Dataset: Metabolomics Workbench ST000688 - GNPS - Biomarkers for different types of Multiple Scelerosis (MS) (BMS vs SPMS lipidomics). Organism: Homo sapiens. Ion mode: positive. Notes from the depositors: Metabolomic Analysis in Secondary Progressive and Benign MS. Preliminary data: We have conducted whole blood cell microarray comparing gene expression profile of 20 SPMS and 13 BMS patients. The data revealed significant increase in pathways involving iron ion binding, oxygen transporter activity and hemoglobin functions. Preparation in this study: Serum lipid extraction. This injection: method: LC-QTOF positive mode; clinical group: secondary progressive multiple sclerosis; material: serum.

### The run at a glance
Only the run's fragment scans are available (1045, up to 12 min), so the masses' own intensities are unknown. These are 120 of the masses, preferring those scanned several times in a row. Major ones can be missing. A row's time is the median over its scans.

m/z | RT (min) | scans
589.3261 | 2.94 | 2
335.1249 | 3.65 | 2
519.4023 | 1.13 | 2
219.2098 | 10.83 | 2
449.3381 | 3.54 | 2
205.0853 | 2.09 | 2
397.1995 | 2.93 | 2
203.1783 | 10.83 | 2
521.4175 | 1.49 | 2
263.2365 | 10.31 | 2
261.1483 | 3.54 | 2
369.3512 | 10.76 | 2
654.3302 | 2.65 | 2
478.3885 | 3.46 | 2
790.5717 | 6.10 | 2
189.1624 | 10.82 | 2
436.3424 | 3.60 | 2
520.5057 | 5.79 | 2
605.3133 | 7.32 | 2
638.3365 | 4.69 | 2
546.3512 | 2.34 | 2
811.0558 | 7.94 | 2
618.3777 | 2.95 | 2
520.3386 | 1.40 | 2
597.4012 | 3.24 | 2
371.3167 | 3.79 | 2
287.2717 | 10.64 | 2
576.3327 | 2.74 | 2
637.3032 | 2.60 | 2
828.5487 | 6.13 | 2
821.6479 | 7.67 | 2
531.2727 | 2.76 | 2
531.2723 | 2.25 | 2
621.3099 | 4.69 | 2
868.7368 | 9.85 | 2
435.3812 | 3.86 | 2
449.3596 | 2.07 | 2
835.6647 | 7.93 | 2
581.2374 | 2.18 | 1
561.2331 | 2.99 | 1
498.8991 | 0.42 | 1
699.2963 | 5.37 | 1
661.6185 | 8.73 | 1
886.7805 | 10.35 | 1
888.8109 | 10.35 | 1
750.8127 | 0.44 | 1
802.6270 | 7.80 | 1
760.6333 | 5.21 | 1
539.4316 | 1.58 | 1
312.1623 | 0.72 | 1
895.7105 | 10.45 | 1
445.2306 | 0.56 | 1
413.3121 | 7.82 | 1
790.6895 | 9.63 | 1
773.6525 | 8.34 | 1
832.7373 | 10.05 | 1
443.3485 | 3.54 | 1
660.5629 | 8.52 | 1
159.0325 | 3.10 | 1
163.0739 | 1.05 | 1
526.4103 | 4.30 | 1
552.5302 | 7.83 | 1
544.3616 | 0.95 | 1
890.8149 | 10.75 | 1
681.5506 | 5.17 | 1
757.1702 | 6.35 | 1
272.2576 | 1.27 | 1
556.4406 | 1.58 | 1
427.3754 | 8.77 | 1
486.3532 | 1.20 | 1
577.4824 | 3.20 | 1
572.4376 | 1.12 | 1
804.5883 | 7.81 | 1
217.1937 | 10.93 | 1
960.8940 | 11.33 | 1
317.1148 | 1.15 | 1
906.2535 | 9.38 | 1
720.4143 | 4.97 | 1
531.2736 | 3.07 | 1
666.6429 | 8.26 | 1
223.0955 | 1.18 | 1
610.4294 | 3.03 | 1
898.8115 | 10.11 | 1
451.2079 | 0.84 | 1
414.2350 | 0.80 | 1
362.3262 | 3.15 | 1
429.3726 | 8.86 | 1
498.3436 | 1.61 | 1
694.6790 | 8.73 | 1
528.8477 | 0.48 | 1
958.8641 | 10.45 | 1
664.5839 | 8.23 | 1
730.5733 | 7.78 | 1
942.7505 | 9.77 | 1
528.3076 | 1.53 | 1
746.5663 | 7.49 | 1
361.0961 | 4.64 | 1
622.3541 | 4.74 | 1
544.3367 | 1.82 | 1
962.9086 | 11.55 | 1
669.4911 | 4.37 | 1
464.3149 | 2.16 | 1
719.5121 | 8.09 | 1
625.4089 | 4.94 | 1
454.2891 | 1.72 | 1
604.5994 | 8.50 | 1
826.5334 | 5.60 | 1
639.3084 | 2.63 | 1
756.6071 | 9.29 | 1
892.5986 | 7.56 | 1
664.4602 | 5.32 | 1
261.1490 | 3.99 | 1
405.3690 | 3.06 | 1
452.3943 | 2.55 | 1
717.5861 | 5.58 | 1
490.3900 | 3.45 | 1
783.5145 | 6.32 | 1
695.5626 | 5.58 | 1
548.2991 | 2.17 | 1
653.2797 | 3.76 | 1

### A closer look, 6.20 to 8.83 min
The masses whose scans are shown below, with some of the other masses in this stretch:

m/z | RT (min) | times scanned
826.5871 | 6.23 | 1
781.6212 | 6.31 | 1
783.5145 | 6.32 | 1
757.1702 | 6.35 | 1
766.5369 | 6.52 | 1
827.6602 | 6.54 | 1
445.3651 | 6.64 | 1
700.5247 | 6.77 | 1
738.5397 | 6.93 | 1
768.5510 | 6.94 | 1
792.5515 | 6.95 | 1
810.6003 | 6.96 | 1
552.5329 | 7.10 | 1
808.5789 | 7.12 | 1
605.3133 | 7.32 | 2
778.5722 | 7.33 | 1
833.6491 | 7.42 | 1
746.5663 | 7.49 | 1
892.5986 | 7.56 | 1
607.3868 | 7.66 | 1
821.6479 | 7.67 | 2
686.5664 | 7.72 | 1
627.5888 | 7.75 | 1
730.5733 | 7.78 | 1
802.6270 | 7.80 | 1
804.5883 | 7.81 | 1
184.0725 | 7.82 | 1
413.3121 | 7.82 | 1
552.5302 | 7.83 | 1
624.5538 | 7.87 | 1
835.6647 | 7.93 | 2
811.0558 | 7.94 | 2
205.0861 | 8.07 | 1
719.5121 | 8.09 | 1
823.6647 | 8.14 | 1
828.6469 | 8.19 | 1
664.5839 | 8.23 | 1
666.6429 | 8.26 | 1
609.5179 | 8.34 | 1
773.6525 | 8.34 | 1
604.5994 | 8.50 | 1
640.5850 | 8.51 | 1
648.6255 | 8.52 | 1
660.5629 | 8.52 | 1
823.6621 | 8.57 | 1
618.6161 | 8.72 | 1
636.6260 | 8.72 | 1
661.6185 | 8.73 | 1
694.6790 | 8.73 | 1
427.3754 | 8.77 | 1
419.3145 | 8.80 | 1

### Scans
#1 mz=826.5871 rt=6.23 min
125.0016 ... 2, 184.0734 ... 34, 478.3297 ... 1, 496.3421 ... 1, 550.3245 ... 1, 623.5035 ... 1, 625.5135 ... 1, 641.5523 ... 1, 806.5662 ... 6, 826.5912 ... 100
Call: Probably PC 38:4;O, C46H84NO9P, as [M+H]+. Confidence 0.86.

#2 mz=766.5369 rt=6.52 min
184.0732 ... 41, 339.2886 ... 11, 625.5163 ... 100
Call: The ion is C43H77NO8P+.

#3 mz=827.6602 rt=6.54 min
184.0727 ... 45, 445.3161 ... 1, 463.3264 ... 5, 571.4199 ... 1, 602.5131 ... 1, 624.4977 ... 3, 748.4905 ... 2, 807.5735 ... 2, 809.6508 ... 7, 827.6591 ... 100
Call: Assigned product ions: 809.6508 C47H90N2O6P+, 624.4977 C33H71NO7P+, 463.3264 C23H48N2O5P+, 184.0727 C5H15NO4P+. Tentative composition C47H92N2O7P+.

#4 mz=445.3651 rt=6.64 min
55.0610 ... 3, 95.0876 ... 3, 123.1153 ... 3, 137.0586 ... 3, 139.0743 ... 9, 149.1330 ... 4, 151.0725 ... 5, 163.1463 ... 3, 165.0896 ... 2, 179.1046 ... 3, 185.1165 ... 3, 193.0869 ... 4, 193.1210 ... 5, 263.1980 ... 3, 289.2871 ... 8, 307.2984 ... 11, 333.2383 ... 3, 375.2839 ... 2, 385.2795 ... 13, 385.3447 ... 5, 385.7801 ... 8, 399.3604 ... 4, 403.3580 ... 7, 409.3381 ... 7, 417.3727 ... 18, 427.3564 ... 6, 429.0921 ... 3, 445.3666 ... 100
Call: Peaks explained: 427.3564 C29H47O2+, 417.3727 C28H49O2+, 403.3580 C27H47O2+, 307.2984 C21H39O+, 289.2871 C21H37+, 139.0743 C8H11O2+. Tentative composition C29H49O3+. Confidence 0.64.

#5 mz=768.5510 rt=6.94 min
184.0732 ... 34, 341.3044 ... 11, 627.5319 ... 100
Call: The ion is C43H79NO8P+. Confidence 0.99. Class: Glycerophospholipids.

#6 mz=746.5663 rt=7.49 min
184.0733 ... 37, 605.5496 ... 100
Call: The ion is C41H81NO8P+. Confidence 1.00.

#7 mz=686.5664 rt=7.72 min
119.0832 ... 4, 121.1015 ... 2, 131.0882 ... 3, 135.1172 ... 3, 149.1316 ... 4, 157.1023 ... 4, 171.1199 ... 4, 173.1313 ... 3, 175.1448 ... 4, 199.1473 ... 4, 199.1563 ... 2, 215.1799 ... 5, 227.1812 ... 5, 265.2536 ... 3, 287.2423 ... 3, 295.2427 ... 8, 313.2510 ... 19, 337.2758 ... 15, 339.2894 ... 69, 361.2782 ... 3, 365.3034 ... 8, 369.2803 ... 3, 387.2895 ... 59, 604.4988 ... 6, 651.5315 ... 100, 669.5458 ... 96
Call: [M+NH4]+ of DG 18:1_22:5, C43H72O5 (rule-based lipid annotation).

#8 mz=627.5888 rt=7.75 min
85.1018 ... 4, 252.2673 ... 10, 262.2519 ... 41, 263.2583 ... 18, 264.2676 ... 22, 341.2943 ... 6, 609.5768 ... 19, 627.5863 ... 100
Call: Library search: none. No confident formula. Neutral losses: H2O to 609.5768. Fragments with one fitting formula: 85.1018 C6H13+.

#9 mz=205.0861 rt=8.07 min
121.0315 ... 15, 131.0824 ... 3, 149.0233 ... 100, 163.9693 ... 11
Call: [M+H-H2O]+ of C12H14O4; probably Monobutyl phthalate, CCCCOC(=O)c1ccccc1C(=O)O or a near isomer. Confidence 0.82. Class: Benzene and substituted derivatives.
Structure candidates for C12H14O4 [M+H-H2O]+, most likely first:
  Monobutyl phthalate, CCCCOC(=O)c1ccccc1C(=O)O (39%)
  none of these (61%)

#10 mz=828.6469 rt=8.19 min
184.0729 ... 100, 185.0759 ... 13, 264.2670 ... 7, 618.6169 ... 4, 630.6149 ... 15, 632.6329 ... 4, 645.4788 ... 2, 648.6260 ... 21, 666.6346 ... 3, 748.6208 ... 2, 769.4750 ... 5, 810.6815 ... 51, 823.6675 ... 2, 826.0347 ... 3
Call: Tentative composition C47H91NO8P+. Confidence 0.68.

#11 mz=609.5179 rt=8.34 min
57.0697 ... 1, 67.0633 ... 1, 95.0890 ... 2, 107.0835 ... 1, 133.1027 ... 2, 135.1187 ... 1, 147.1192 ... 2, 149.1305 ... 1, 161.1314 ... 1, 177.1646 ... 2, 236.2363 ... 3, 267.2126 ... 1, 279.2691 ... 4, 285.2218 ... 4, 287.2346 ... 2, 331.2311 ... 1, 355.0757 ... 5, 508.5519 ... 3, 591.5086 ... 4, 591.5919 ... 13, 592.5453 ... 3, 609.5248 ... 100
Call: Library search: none. No confident formula. Neutral losses: H2O to 591.5086. Fragments with one fitting formula: 57.0697 C4H9+.

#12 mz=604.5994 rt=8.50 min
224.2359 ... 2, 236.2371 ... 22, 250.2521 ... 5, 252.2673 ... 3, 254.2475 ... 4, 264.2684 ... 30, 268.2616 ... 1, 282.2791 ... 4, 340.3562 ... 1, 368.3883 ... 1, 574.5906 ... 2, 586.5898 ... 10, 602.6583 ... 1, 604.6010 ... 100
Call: Fragments: 586.5898 C40H76NO+, 282.2791 C18H36NO+, 264.2684 C18H34N+, 254.2475 C16H32NO+, 250.2521 C17H32N+, 236.2371 C16H30N+. The ion is C40H78NO2+. Confidence 0.99.

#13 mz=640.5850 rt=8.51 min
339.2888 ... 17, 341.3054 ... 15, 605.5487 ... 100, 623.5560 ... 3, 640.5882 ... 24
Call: Ion C39H78NO5+, likely [M+NH4]+ of C39H74O5; structure open. Confidence 1.00.

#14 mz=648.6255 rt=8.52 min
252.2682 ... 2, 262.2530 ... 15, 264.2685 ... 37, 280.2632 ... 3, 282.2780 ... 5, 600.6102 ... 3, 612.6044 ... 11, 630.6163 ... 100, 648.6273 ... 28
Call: Fragment formulas: 630.6163 C42H80NO2+, 264.2685 C18H34N+. Cer 42:2;O2, C42H81NO3, [M+H]+; ceramide by its class-specific fragments.

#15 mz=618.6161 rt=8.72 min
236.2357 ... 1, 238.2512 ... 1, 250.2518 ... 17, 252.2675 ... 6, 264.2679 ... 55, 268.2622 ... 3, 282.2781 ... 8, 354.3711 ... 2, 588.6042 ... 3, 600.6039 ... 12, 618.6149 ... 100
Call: Assigned ions: 600.6039 C41H78NO+, 282.2781 C18H36NO+, 264.2679 C18H34N+, 250.2518 C17H32N+. The ion is C41H80NO2+. Confidence 1.00.

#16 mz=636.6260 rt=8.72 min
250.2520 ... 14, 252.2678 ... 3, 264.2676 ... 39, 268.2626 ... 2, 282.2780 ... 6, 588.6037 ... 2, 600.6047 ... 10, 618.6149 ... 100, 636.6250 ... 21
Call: Assigned product ions: 618.6149 C41H80NO2+, 600.6047 C41H78NO+, 282.2780 C18H36NO+, 264.2676 C18H34N+, 250.2520 C17H32N+. ceramide; Cer 41:1;O2; C41H81NO3; [M+H]+. Only the total of carbons and double bonds is known.

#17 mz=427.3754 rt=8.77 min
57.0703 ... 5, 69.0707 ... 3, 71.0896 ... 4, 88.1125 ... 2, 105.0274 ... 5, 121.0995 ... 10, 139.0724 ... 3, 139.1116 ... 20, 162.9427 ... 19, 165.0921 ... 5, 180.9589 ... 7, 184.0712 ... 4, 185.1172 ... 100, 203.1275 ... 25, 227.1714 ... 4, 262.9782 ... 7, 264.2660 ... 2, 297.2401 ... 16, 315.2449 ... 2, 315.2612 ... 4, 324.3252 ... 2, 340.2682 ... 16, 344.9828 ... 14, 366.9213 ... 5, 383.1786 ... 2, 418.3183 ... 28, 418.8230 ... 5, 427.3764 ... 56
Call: Ion C26H51O4+, likely [M+H]+ of C26H50O4; structure open. Confidence 0.91.
Structure candidates for C26H50O4 [M+H]+, most likely first:
  Dioctyl sebacate, CCCCCCCCOC(=O)CCCCCCCCC(=O)OCCCCCCCC (27%)
  bis (2ethylhexyl) sebacate, CCCCC(CC)COC(=O)CCCCCCCCC(=O)OCC(CC)CCCC (15%)
  bis(2-ethylhexyl) 2-ethyloctanedioate, CCCCC(CC)COC(=O)CCCCCC(CC)C(=O)OCC(CC)CCCC (7%)
  none of these (51%)

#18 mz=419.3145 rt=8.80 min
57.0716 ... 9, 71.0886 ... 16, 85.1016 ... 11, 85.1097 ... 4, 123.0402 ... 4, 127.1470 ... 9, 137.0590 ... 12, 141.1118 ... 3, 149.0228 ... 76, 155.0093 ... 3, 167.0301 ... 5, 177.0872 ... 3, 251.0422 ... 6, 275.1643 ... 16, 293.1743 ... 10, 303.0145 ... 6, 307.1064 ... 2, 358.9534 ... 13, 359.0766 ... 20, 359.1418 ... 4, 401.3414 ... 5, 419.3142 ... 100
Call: Tentative composition C26H43O4+. Another ion of the same compound would help confirm this. Confidence 0.78.

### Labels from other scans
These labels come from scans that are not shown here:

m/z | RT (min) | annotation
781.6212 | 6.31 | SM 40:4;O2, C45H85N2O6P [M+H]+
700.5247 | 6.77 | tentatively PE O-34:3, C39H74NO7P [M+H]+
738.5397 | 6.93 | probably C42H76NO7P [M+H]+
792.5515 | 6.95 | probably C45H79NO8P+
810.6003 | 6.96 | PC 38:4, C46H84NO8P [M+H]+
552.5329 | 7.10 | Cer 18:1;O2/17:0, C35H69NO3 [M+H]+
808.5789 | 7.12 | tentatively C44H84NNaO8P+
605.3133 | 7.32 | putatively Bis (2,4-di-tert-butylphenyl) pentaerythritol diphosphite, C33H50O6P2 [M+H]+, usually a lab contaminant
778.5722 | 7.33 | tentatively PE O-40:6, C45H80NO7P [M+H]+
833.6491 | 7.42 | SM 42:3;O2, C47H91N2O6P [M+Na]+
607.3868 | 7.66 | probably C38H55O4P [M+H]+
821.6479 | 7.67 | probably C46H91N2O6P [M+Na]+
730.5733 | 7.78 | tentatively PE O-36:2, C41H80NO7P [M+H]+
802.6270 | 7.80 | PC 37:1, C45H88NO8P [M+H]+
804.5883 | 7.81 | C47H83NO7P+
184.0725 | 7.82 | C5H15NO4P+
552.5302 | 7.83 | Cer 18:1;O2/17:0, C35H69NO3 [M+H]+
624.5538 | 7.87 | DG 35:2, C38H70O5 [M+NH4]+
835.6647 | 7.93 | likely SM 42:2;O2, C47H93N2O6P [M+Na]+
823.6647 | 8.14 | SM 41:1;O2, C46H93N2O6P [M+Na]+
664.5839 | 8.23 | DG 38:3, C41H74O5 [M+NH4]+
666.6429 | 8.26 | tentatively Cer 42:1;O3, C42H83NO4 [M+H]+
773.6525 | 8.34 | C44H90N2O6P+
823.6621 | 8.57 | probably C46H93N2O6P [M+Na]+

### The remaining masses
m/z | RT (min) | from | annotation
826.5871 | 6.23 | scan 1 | likely PC 38:4;O, C46H84NO9P [M+H]+
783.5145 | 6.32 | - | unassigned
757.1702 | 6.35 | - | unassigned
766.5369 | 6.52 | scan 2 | probably C43H77NO8P+
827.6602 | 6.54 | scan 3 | tentatively C47H92N2O7P+
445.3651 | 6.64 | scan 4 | tentatively C29H49O3+
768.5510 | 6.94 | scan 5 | C43H79NO8P+
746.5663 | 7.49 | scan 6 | C41H81NO8P+
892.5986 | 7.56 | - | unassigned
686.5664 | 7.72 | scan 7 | DG 18:1_22:5, C43H72O5 [M+NH4]+
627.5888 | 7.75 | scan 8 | unassigned
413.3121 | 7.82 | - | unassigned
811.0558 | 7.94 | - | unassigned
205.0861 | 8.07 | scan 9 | likely Monobutyl phthalate or an isomer, C12H14O4 [M+H-H2O]+, usually a lab contaminant
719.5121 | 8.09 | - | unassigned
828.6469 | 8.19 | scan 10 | tentatively C47H91NO8P+
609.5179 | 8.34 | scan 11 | unassigned
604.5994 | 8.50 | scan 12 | C40H78NO2+
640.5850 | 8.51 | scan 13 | probably C39H74O5 [M+NH4]+
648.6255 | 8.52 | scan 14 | Cer 42:2;O2, C42H81NO3 [M+H]+
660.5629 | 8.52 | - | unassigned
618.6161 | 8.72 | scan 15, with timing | probably [M+H-H2O]+ of the molecule that gives 636.6260 (Cer 41:1;O2)
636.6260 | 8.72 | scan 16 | Cer 41:1;O2, C41H81NO3 [M+H]+
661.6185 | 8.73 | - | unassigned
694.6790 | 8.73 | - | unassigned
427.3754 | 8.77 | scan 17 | probably C26H50O4 [M+H]+
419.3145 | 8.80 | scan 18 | tentatively C26H43O4+

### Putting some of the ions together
- At 8.72 min, 2 masses probably come from one molecule, Cer 41:1;O2 (C41H81NO3): 636.6260 [M+H]+ and 618.6161 [M+H-H2O]+.